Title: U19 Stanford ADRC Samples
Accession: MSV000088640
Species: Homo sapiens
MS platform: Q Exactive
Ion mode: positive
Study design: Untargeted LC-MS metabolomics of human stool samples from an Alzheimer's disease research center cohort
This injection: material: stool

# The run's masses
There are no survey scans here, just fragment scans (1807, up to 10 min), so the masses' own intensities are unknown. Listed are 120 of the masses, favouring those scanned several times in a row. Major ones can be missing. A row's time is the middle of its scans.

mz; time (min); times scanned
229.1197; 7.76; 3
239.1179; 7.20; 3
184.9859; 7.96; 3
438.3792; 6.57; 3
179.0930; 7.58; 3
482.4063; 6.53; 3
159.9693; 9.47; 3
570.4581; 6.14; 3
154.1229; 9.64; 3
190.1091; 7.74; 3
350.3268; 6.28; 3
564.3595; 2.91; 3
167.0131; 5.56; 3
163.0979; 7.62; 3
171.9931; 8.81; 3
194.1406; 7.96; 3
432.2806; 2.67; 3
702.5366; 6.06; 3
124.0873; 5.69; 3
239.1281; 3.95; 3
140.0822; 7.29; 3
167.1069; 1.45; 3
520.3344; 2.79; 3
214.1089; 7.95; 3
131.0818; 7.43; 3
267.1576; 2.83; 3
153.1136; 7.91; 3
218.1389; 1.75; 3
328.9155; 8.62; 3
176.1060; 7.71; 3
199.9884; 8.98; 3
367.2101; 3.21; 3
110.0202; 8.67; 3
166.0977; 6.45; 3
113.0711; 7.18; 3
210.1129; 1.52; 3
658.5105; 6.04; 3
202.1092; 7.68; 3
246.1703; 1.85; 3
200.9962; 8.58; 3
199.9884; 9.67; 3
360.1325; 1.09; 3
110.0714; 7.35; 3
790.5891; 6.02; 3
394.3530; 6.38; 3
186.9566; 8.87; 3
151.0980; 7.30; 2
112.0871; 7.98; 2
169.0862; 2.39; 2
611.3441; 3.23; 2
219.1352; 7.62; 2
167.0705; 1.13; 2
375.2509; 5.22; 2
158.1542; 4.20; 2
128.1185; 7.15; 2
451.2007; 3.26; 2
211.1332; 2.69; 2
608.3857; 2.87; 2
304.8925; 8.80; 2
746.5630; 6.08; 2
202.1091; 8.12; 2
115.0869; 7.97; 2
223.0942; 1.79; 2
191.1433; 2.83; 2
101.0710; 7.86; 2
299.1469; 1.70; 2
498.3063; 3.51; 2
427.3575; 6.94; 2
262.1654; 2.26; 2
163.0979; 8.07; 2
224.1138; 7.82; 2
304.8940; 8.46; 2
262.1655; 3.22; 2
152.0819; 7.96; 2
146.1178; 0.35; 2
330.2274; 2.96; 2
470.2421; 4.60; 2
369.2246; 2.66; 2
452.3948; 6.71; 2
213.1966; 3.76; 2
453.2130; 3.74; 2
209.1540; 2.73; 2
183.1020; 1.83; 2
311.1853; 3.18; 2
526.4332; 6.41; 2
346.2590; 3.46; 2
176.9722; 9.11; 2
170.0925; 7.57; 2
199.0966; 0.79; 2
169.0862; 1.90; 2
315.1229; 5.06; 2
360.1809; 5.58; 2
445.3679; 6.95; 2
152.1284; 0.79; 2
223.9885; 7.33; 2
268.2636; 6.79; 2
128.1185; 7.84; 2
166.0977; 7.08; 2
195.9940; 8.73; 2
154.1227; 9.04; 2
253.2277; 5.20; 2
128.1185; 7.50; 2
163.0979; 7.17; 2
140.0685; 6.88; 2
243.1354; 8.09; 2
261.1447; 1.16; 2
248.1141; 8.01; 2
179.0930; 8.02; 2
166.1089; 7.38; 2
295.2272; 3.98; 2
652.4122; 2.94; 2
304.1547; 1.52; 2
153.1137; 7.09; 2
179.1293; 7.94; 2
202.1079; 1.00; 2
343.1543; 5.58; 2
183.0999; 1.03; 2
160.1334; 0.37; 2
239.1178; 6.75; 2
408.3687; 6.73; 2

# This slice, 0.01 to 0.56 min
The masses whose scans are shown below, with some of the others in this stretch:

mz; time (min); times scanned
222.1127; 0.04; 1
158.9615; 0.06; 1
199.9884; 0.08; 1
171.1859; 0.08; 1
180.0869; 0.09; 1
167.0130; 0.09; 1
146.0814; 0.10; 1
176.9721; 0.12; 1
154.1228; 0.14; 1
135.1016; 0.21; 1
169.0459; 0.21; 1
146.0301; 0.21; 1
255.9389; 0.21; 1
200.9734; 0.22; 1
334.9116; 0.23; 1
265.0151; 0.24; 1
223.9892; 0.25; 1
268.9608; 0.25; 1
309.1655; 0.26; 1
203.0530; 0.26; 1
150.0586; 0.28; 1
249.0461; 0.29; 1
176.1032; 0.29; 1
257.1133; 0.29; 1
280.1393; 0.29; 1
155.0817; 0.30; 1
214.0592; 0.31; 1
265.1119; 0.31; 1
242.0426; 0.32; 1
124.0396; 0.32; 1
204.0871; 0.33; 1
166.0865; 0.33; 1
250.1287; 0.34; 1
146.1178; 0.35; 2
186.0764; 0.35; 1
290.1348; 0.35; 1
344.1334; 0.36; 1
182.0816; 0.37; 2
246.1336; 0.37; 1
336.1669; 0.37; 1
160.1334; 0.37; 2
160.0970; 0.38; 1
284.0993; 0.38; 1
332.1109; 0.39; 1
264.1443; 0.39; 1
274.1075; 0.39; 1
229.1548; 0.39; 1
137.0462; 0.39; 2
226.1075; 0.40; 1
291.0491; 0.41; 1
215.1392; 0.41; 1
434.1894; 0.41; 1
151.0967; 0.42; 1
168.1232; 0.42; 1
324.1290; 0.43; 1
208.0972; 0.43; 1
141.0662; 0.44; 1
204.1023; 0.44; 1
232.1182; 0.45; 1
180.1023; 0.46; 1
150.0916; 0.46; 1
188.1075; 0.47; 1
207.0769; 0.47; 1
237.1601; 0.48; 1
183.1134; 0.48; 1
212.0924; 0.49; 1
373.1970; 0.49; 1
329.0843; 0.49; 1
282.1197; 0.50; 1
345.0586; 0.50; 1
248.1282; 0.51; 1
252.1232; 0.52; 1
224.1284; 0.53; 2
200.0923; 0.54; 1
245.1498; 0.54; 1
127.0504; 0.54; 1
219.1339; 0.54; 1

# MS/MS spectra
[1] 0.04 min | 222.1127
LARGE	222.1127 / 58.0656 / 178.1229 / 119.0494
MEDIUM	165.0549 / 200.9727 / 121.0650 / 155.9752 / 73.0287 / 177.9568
Composition C12H16NO3+; not identified further. Estimated probability 1.00.
Peak formulas, by exact mass:
222.1127 C12H16NO3+ precursor
178.1229 C11H16NO+ loss of CO2
165.0549 C9H9O3+ loss of C3H7N
121.0650 C8H9O+
119.0494 C8H7O+
73.0287 C3H5O2+
58.0656 C3H8N+

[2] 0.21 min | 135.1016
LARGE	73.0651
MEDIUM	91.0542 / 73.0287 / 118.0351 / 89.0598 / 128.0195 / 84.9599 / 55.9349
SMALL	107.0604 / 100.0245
Ion C6H15O3+, likely [M+H]+ of C6H14O3; structure open. Estimated probability 0.94. Class: Organooxygen compounds.
Structure candidates for C6H14O3 [M+H]+, most likely first:
2-(2-Ethoxyethoxy)ethanol, CCOCCOCCO 0.44
not listed 0.56
Peak formulas, by exact mass:
89.0598 C4H9O2+ loss of C2H6O
73.0651 C4H9O+ loss of C2H6O2
73.0287 C3H5O2+

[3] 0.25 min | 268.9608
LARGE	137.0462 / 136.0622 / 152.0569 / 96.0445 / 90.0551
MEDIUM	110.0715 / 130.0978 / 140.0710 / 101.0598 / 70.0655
Ion formula probably C9H6N2O2PS2+. Much of the strong signal is not assigned to this ion.

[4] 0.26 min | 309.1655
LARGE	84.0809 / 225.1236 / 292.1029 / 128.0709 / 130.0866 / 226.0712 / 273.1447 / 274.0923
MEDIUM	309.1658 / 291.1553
Ion C12H25N2O7+, likely [M+H]+ of C12H24N2O7; structure open. Estimated probability 0.98. Class: Carboxylic acids and derivatives.
Structure candidates for C12H24N2O7 [M+H]+, most likely first:
fructosyl-lysine, NC(CCCCNCC(=O)C(O)C(O)C(O)CO)C(=O)O 0.37
NC(CCCCNCC1(O)OCC(O)C(O)C1O)C(=O)O 0.08
NCCCCC(NCC(=O)C(O)C(O)C(O)CO)C(=O)O 0.05
e-Fructoselysine, NC(CCCCNCC1(O)OC(CO)C(O)C1O)C(=O)O 0.05
NCCCCC(NCC1(O)OC(CO)C(O)C1O)C(=O)O 0.04
not listed 0.41
Peak formulas, by exact mass:
309.1658 C12H25N2O7+ precursor
291.1553 C12H23N2O6+ loss of H2O
273.1447 C12H21N2O5+ loss of 2 H2O
225.1236 C11H17N2O3+
130.0866 C6H12NO2+
128.0709 C6H10NO2+
84.0809 C5H10N+

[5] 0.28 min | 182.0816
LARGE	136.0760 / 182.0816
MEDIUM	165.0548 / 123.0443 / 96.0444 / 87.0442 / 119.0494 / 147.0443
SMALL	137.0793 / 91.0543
[M+H]+ of C9H11NO3. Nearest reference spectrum Tyrosine, NC(Cc1ccc(O)cc1)C(=O)O; the fit is partial, so an isomer is as likely. Compound class: Organic acids and derivatives > Carboxylic acids and derivatives.
Peak formulas, by exact mass:
182.0816 C9H12NO3+ precursor
165.0548 C9H9O3+ loss of NH3
147.0443 C9H7O2+ loss of H2O + NH3
136.0760 C8H10NO+ loss of CH2O2
123.0443 C7H7O2+ loss of C2H5NO
119.0494 C8H7O+ loss of CH5NO2
91.0543 C7H7+ loss of C2H5NO3

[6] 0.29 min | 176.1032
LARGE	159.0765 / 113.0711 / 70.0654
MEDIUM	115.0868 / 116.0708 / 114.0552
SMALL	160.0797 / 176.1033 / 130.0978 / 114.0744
Putatively Citrulline (C6H13N3O3, [M+H]+): NC(=O)NCCCC(N)C(=O)O.
Peak formulas, by exact mass:
176.1033 C6H14N3O3+ precursor
159.0765 C6H11N2O3+ loss of NH3
130.0978 C5H12N3O+ loss of CH2O2
116.0708 C5H10NO2+ (piece *CCCC(N)C(=O)O)
115.0868 C5H11N2O+ loss of CH3NO2
114.0552 C5H8NO2+ loss of CH6N2O
113.0711 C5H9N2O+ loss of CH5NO2
70.0654 C4H8N+

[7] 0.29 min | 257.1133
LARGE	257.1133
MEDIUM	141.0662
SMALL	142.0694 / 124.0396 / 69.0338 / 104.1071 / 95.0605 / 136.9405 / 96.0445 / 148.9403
Ion C11H17N2O5+, likely [M+H]+ of C11H16N2O5; structure open. Estimated probability 0.99. Class: Pyrimidine nucleosides.
Structure candidates for C11H16N2O5 [M+H]+, most likely first:
edoxudine, CCc1cn(C2CC(O)C(CO)O2)c(=O)[nH]c1=O 0.27
not listed 0.73
Peak formulas, by exact mass:
257.1133 C11H17N2O5+ precursor
141.0662 C6H9N2O2+
124.0396 C6H6NO2+

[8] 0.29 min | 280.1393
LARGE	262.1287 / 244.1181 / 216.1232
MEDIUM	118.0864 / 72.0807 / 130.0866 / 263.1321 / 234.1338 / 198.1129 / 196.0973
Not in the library, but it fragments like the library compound (CC(C)CC(NC(C=O)C(O)C(O)C(O)CO)C(=O)O) offset by -14.0157 = -CH2. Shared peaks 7, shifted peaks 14. So [M+H]+ of C11H21NO7. Treat the relationship as a lead only.
Peak formulas, by exact mass:
262.1287 C11H20NO6+ loss of H2O
244.1181 C11H18NO5+ loss of 2 H2O
234.1338 C10H20NO5+ loss of CH2O2
216.1232 C10H18NO4+ loss of CH2O2 + H2O
198.1129 C10H16NO3+
196.0973 C10H14NO3+
118.0864 C5H12NO2+
72.0807 C4H10N+

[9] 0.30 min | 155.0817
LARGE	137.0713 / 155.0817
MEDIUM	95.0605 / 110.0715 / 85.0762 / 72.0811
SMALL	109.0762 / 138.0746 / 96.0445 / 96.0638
Ion C7H11N2O2+, likely [M+H]+ of C7H10N2O2; structure open. Estimated probability 0.98.
Structure candidates for C7H10N2O2 [M+H]+, most likely first:
3-(1-methylimidazol-4-yl)propanoic acid, Cn1cnc(CCC(=O)O)c1 0.13
not listed 0.87
Peak formulas, by exact mass:
155.0817 C7H11N2O2+ precursor
137.0713 C7H9N2O+ loss of H2O
109.0762 C6H9N2+ loss of CH2O2
96.0445 C5H6NO+ loss of C2H5NO
95.0605 C5H7N2+ loss of C2H4O2
85.0762 C4H9N2+ loss of C3H2O2
72.0811 C4H10N+ loss of C3HNO2

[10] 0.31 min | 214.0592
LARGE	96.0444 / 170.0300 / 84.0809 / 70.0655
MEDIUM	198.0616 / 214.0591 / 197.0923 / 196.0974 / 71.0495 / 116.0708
Appears at about the same time as scan 6, and the two masses fit one molecule, C6H13N3O3, as [M+H]+ there and [M+K]+ here. That would make the ion C6H13KN3O3+.

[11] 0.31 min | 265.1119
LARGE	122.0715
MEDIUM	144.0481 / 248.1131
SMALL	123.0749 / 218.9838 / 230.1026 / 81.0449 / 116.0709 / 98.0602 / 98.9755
Composition C12H17N4OS+; not identified further. This scan alone may not settle the call. Estimated probability 0.98.
Peak formulas, by exact mass:
144.0481 C6H10NOS+
122.0715 C6H8N3+

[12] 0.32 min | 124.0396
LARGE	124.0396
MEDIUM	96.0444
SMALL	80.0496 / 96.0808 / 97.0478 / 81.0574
Ion C6H6NO2+, likely [M+H]+ of C6H5NO2; structure open. Estimated probability 0.98.
Structure candidates for C6H5NO2 [M+H]+, most likely first:
nicotinic acid, O=C(O)c1cccnc1 0.48
Isonicotinic acid, O=C(O)c1ccncc1 0.14
not listed 0.38
Peak formulas, by exact mass:
124.0396 C6H6NO2+ precursor
96.0444 C5H6NO+ loss of CO
80.0496 C5H6N+ loss of CO2

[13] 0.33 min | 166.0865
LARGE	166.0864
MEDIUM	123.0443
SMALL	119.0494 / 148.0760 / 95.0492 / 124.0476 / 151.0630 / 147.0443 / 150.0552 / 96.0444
Ion C9H12NO2+, likely [M+H]+ of C9H11NO2; structure open. Estimated probability 0.81.
Peak formulas, by exact mass:
166.0864 C9H12NO2+ precursor
151.0630 C8H9NO2+•
150.0552 C8H8NO2+ loss of CH4
148.0760 C9H10NO+ loss of H2O
123.0443 C7H7O2+ loss of C2H5N
119.0494 C8H7O+ loss of CH5NO
96.0444 C5H6NO+ loss of C4H6O
95.0492 C6H7O+ loss of C3H5NO

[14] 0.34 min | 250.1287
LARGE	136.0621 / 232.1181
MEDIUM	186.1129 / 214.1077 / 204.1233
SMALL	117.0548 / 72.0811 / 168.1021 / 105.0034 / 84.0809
Ion C10H20NO6+, likely [M+H]+ of C10H19NO6; structure open. Estimated probability 0.91. Class: Carboxylic acids and derivatives.
Structure candidates for C10H19NO6 [M+H]+, most likely first:
CC(C)C(NCC(=O)C(O)C(O)CO)C(=O)O 0.20
CC(C)C(NCC1(O)OCC(O)C1O)C(=O)O (in silico) 0.06
not listed 0.74
Peak formulas, by exact mass:
232.1181 C10H18NO5+ loss of H2O
214.1077 C10H16NO4+ loss of 2 H2O
204.1233 C9H18NO4+ loss of CH2O2
186.1129 C9H16NO3+ loss of CH2O2 + H2O
168.1021 C9H14NO2+
117.0548 C5H9O3+
84.0809 C5H10N+
72.0811 C4H10N+

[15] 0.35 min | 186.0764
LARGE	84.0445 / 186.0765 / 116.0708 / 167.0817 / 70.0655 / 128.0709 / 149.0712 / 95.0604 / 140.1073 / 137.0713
Composition C8H12NO4+; not identified further. Estimated probability 0.90.
Peak formulas, by exact mass:
186.0765 C8H12NO4+ precursor
128.0709 C6H10NO2+ loss of C2H2O2
116.0708 C5H10NO2+ loss of C3H2O2
84.0445 C4H6NO+
70.0655 C4H8N+

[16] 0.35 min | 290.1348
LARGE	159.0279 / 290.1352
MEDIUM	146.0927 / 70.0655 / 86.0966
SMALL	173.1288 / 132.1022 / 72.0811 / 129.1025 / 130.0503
Ion formula probably C11H20N3O6+. This scan alone may not settle the call. Estimated probability 0.88.
Peak formulas, by exact mass:
290.1352 C11H20N3O6+ precursor
173.1288 C8H17N2O2+
159.0279 C4H5N3O4+•
146.0927 C5H12N3O2+
132.1022 C6H14NO2+
130.0503 C5H8NO3+
129.1025 C6H13N2O+
86.0966 C5H12N+
72.0811 C4H10N+
70.0655 C4H8N+

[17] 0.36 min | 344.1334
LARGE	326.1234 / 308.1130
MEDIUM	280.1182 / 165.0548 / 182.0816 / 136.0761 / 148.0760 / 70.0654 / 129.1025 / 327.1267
Ion C15H22NO8+, likely [M+H]+ of C15H21NO8; structure open. Estimated probability 0.94. Class: Carboxylic acids and derivatives.
Structure candidates for C15H21NO8 [M+H]+, most likely first:
N-(1-deoxy-fructopyranos-1-yl)-tyrosine betaine, O=C(O)C(Cc1ccc(O)cc1)NCC1(O)OCC(O)C(O)C1O 0.18
N-Fructosyl tyrosine, O=C(O)C(Cc1ccc(O)cc1)NCC1(O)OC(CO)C(O)C1O 0.17
O=C(O)C(Cc1ccc(O)cc1)NCC(=O)C(O)C(O)C(O)CO 0.03
not listed 0.62
Peak formulas, by exact mass:
326.1234 C15H20NO7+ loss of H2O
308.1130 C15H18NO6+ loss of 2 H2O
280.1182 C14H18NO5+ loss of CH2O2 + H2O
182.0816 C9H12NO3+
165.0548 C9H9O3+
148.0760 C9H10NO+
136.0761 C8H10NO+
70.0654 C4H8N+

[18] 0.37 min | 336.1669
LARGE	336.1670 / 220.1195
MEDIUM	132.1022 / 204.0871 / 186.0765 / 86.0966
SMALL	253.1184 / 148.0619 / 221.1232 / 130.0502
Ion C15H22N5O4+, likely [M+H]+ of C15H21N5O4; structure open. Estimated probability 0.76.
Peak formulas, by exact mass:
336.1670 C15H22N5O4+ precursor
253.1184 C12H17N2O4+ loss of C3H5N3
220.1195 C10H14N5O+
186.0765 C8H12NO4+
148.0619 C6H6N5+
132.1022 C6H14NO2+
130.0502 C5H8NO3+
86.0966 C5H12N+

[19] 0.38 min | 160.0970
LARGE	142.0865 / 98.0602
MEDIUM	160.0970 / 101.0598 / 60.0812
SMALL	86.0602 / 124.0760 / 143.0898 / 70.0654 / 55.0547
Composition C7H14NO3+; not identified further. Estimated probability 1.00. Class: Pyrrolidines.
Peak formulas, by exact mass:
160.0970 C7H14NO3+ precursor
142.0865 C7H12NO2+ loss of H2O
124.0760 C7H10NO+ loss of 2 H2O
101.0598 C5H9O2+ loss of C2H5NO
98.0602 C5H8NO+ loss of C2H6O2
86.0602 C4H8NO+ loss of C3H6O2
70.0654 C4H8N+ loss of C3H6O3
60.0812 C3H10N+

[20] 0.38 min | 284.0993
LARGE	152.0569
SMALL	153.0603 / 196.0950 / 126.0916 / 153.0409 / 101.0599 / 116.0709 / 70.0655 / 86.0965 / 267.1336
Ion C10H14N5O5+, likely [M+H]+ of C10H13N5O5; structure open. Estimated probability 0.92.
Structure candidates for C10H13N5O5 [M+H]+, most likely first:
Guanosine, Nc1nc2c(ncn2C2OC(CO)C(O)C2O)c(=O)[nH]1 0.13
Nc1c2ncn(C3OC(CO)C(O)C3O)c2nc[n+]1[O-] 0.05
not listed 0.82
Peak formulas, by exact mass:
152.0569 C5H6N5O+

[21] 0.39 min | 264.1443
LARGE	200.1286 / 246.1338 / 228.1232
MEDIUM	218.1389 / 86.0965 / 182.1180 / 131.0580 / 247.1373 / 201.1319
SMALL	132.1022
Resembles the [M+H]+ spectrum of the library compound (CC(C)CC(NC(C=O)C(O)C(O)C(O)CO)C(=O)O, m/z 294.1547); the precursor differs by -CH2O. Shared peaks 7, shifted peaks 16. Ion C11H22NO6+, neutral C11H21NO6. The scaffold is a hypothesis.
Peak formulas, by exact mass:
246.1338 C11H20NO5+ loss of H2O
228.1232 C11H18NO4+ loss of 2 H2O
218.1389 C10H20NO4+ loss of CH2O2
200.1286 C10H18NO3+ loss of CH2O2 + H2O
182.1180 C10H16NO2+
132.1022 C6H14NO2+
86.0965 C5H12N+

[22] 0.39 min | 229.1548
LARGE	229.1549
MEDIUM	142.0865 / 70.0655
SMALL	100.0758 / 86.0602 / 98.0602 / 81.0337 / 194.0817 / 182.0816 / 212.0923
Composition C11H21N2O3+; not identified further. Estimated probability 0.94.
Peak formulas, by exact mass:
229.1549 C11H21N2O3+ precursor
142.0865 C7H12NO2+ loss of C4H9NO
100.0758 C5H10NO+
98.0602 C5H8NO+
86.0602 C4H8NO+
81.0337 C5H5O+
70.0655 C4H8N+

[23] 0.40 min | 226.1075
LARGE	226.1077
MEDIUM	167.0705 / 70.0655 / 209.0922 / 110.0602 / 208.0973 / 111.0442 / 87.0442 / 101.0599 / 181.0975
Ion C11H16NO4+, likely [M+H]+ of C11H15NO4; structure open. Estimated probability 0.82.
Peak formulas, by exact mass:
226.1077 C11H16NO4+ precursor
208.0973 C11H14NO3+ loss of H2O
167.0705 C9H11O3+ loss of C2H5NO
111.0442 C6H7O2+
110.0602 C6H8NO+
101.0599 C5H9O2+
87.0442 C4H7O2+
70.0655 C4H8N+

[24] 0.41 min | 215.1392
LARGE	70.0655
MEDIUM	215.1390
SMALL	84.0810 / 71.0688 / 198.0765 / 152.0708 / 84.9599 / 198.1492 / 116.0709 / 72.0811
Ion C10H19N2O3+, likely [M+H]+ of C10H18N2O3; structure open. Estimated probability 0.96.
Structure candidates for C10H18N2O3 [M+H]+, most likely first:
H-Pro-Val-OH, CC(C)C(NC(=O)C1CCCN1)C(=O)O 0.16
not listed 0.84
Peak formulas, by exact mass:
215.1390 C10H19N2O3+ precursor
84.0810 C5H10N+
70.0655 C4H8N+

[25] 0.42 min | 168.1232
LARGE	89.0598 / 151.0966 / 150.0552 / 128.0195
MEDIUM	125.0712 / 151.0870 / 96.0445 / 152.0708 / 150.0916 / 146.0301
Tentatively Triethylene glycol, OCCOCCOCCO (C6H14O4, [M+NH4]+).

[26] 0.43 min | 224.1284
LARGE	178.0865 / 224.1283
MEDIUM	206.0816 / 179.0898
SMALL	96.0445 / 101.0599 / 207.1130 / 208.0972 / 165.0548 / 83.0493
Composition C12H18NO3+; not identified further. Estimated probability 1.00.
Peak formulas, by exact mass:
224.1283 C12H18NO3+ precursor
208.0972 C11H14NO3+ loss of CH4
178.0865 C10H12NO2+ loss of C2H6O
165.0548 C9H9O3+ loss of C3H9N
101.0599 C5H9O2+
96.0445 C5H6NO+
83.0493 C5H7O+

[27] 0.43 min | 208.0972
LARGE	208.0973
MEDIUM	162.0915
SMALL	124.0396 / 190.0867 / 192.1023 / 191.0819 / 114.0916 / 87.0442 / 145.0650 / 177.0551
Appears at about the same time as scan 23, and the two masses fit one molecule, C11H15NO4, as [M+H]+ there and [M+H-H2O]+ here. The ion is then C11H14NO3+.
Peak formulas, by exact mass:
208.0973 C11H14NO3+ precursor
190.0867 C11H12NO2+ loss of H2O
177.0551 C10H9O3+ loss of CH5N
162.0915 C10H12NO+ loss of CH2O2
145.0650 C10H9O+ loss of CH5NO2
124.0396 C6H6NO2+ loss of C5H8O
87.0442 C4H7O2+

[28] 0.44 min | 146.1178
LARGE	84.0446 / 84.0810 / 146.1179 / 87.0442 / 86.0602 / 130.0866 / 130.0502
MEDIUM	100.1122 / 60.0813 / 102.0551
Composition C7H16NO2+; not identified further. Estimated probability 0.99.
Peak formulas, by exact mass:
146.1179 C7H16NO2+ precursor
130.0866 C6H12NO2+ loss of CH4
102.0551 C4H8NO2+ loss of C3H8
100.1122 C6H14N+ loss of CH2O2
87.0442 C4H7O2+ loss of C3H9N
86.0602 C4H8NO+ loss of C3H8O
84.0810 C5H10N+ loss of C2H6O2
84.0446 C4H6NO+
60.0813 C3H10N+ loss of C4H6O2

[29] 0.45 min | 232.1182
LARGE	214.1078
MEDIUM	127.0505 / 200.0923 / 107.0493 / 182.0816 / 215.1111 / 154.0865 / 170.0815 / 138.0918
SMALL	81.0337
Ion C10H18NO5+, likely [M+H]+ of C10H17NO5; structure open. Estimated probability 0.91.
Structure candidates for C10H17NO5 [M+H]+, most likely first:
COC1=C(NCCO)CC(O)(CO)CC1=O 0.42
CC1(O)CC(N(CCO)CCO)=C(O)C1=O 0.07
not listed 0.51
Peak formulas, by exact mass:
214.1078 C10H16NO4+ loss of H2O
200.0923 C9H14NO4+ loss of CH4O
182.0816 C9H12NO3+
170.0815 C8H12NO3+ loss of C2H6O2
154.0865 C8H12NO2+ loss of C2H6O3
138.0918 C8H12NO+ loss of C2H6O4
107.0493 C7H7O+
81.0337 C5H5O+

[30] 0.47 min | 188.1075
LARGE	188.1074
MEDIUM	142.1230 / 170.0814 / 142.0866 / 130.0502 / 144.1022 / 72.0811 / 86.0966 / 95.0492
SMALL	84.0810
Ion formula probably C12H14NO+. This ion alone may not settle the call.

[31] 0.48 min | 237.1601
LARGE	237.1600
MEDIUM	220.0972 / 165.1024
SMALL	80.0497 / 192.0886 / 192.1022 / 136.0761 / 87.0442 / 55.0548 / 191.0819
Ion formula probably C13H21N2O2+. This scan alone may not settle the call. Estimated probability 0.73.
Peak formulas, by exact mass:
237.1600 C13H21N2O2+ precursor
192.1022 C11H14NO2+ loss of C2H7N
165.1024 C9H13N2O+ loss of C4H8O
136.0761 C8H10NO+
87.0442 C4H7O2+
80.0497 C5H6N+
55.0548 C4H7+

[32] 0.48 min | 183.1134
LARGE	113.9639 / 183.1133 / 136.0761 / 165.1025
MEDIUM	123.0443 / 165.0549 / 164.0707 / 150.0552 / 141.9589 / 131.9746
Ion formula probably C9H15N2O2+. This scan alone may not settle the call.

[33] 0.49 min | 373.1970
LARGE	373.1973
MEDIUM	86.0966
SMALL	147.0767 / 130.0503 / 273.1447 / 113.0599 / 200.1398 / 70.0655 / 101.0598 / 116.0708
Small ions: 147.0767 C5H11N2O3+, 130.0503 C5H8NO3+, 116.0708 C5H10NO2+, 113.0599 C6H9O2+, 101.0598 C5H9O2+, 86.0966 C5H12N+, 70.0655 C4H8N+. Possible markers: 86.0966 (leucine or isoleucine immonium), 70.0655 (proline immonium). Formula: undetermined. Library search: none.

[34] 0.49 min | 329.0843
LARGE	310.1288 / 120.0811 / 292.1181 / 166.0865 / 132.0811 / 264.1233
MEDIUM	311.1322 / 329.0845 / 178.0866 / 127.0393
Small ions: 127.0393 C6H7O3+, 120.0811 C8H10N+. Possible markers: 120.0811 (phenylalanine immonium). Formula: undetermined. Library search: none.

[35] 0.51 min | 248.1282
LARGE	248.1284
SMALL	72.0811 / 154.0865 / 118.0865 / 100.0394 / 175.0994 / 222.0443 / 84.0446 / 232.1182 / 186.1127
Ion C14H18NO3+, likely [M+H]+ of C14H17NO3; structure open. Estimated probability 0.76.
Peak formulas, by exact mass:
248.1284 C14H18NO3+ precursor
175.0994 C11H13NO+•
154.0865 C8H12NO2+ loss of C6H6O
118.0865 C5H12NO2+
100.0394 C4H6NO2+
84.0446 C4H6NO+
72.0811 C4H10N+

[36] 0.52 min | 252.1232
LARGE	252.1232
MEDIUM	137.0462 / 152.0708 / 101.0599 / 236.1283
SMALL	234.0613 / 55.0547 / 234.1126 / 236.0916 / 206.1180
Composition C13H18NO4+; not identified further. Estimated probability 0.98.
Peak formulas, by exact mass:
252.1232 C13H18NO4+ precursor
236.0916 C12H14NO4+ loss of CH4
234.1126 C13H16NO3+ loss of H2O
206.1180 C12H16NO2+ loss of CH2O2
152.0708 C8H10NO2+
101.0599 C5H9O2+
55.0547 C4H7+

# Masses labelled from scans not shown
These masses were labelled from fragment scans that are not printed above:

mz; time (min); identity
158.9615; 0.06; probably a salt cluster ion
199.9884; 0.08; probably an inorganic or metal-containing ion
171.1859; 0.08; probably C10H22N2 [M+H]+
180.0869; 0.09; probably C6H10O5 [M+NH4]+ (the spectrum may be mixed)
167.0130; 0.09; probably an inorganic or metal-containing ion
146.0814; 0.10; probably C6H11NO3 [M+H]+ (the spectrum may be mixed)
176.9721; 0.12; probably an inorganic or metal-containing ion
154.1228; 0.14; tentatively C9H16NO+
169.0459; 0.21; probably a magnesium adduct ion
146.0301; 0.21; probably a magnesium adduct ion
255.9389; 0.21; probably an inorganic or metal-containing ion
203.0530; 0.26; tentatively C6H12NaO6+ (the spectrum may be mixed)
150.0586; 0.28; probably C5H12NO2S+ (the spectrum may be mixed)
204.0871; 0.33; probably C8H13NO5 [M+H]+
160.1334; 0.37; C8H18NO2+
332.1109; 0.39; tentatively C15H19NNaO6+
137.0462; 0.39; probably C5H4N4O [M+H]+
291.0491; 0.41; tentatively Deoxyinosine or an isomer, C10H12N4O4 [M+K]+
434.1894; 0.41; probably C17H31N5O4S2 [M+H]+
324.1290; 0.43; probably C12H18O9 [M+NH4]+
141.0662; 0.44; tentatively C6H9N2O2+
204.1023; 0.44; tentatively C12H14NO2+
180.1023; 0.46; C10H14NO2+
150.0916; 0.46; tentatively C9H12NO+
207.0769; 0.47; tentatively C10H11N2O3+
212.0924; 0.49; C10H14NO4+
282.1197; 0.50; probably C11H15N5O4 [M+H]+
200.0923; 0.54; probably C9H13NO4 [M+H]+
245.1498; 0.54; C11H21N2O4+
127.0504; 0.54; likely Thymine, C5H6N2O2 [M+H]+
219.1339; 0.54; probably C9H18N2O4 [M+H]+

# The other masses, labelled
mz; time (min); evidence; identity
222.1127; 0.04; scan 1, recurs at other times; C12H16NO3+ (perhaps background, or a peak's tail)
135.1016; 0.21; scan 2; probably C6H14O3 [M+H]+
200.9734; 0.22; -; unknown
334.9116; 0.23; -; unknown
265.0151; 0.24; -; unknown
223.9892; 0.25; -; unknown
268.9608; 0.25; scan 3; tentatively C9H6N2O2PS2+ (the spectrum may be mixed)
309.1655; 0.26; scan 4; probably C12H24N2O7 [M+H]+
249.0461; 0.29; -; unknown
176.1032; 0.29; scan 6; putatively Citrulline, C6H13N3O3 [M+H]+
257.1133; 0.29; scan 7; probably C11H16N2O5 [M+H]+
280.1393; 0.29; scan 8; probably C11H21NO7 [M+H]+
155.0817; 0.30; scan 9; probably C7H10N2O2 [M+H]+
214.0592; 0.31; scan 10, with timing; probably [M+K]+ of the molecule that gives 176.1032 (putatively Citrulline)
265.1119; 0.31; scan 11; probably C12H17N4OS+
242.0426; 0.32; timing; probably [M+K]+ of the molecule that gives 204.0871 (C8H13NO5)
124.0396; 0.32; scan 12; probably C6H5NO2 [M+H]+
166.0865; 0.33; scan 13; probably C9H11NO2 [M+H]+
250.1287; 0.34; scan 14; probably C10H19NO6 [M+H]+
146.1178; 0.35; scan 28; C7H16NO2+
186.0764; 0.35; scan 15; C8H12NO4+
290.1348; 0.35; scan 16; tentatively C11H20N3O6+
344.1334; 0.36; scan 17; probably C15H21NO8 [M+H]+
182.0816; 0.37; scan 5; tentatively Tyrosine or an isomer, C9H11NO3 [M+H]+
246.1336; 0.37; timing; probably [M+H-H2O]+ of the molecule that gives 264.1443 (C11H21NO6)
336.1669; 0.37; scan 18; probably C15H21N5O4 [M+H]+
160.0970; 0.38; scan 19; C7H14NO3+
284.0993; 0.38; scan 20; probably C10H13N5O5 [M+H]+
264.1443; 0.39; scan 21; probably C11H21NO6 [M+H]+
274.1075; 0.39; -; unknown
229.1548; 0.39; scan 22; C11H21N2O3+
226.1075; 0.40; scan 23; probably C11H15NO4 [M+H]+
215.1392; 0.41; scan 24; probably C10H18N2O3 [M+H]+
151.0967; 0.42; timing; probably [M+H]+ of the molecule that gives 168.1232 (tentatively Triethylene glycol), usually a lab contaminant
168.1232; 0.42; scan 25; tentatively Triethylene glycol, C6H14O4 [M+NH4]+, usually a lab contaminant
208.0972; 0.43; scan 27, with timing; probably [M+H-H2O]+ of the molecule that gives 226.1075 (C11H15NO4)
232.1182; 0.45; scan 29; probably C10H17NO5 [M+H]+
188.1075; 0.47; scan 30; tentatively C12H14NO+
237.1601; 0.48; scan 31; tentatively C13H21N2O2+
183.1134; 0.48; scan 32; tentatively C9H15N2O2+
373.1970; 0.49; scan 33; unknown
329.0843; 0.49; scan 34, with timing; probably [M+Na]+ of the molecule that gives 324.1290 (C12H18O9)
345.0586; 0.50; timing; probably [M+K]+ of the molecule that gives 324.1290 (C12H18O9)
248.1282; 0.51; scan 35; probably C14H17NO3 [M+H]+
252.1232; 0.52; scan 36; C13H18NO4+
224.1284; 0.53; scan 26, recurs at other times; C12H18NO3+ (perhaps background, or a peak's tail)

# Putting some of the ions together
- At 0.29 min, 2 masses probably come from one molecule, putatively Citrulline (C6H13N3O3): 176.1032 [M+H]+ and 214.0592 [M+K]+.
- At 0.33 min, 2 masses probably come from one molecule, C8H13NO5: 204.0871 [M+H]+ and 242.0426 [M+K]+.
- At 0.39 min, 2 masses probably come from one molecule, C11H21NO6: 264.1443 [M+H]+ and 246.1336 [M+H-H2O]+.
- At 0.40 min, 2 masses probably come from one molecule, C11H15NO4: 226.1075 [M+H]+ and 208.0972 [M+H-H2O]+.
- At 0.42 min, 2 masses probably come from one molecule, tentatively Triethylene glycol (C6H14O4), usually a lab contaminant: 168.1232 [M+NH4]+ and 151.0967 [M+H]+.
- At 0.43 min, 3 masses probably come from one molecule, C12H18O9: 324.1290 [M+NH4]+, 329.0843 [M+Na]+ and 345.0586 [M+K]+.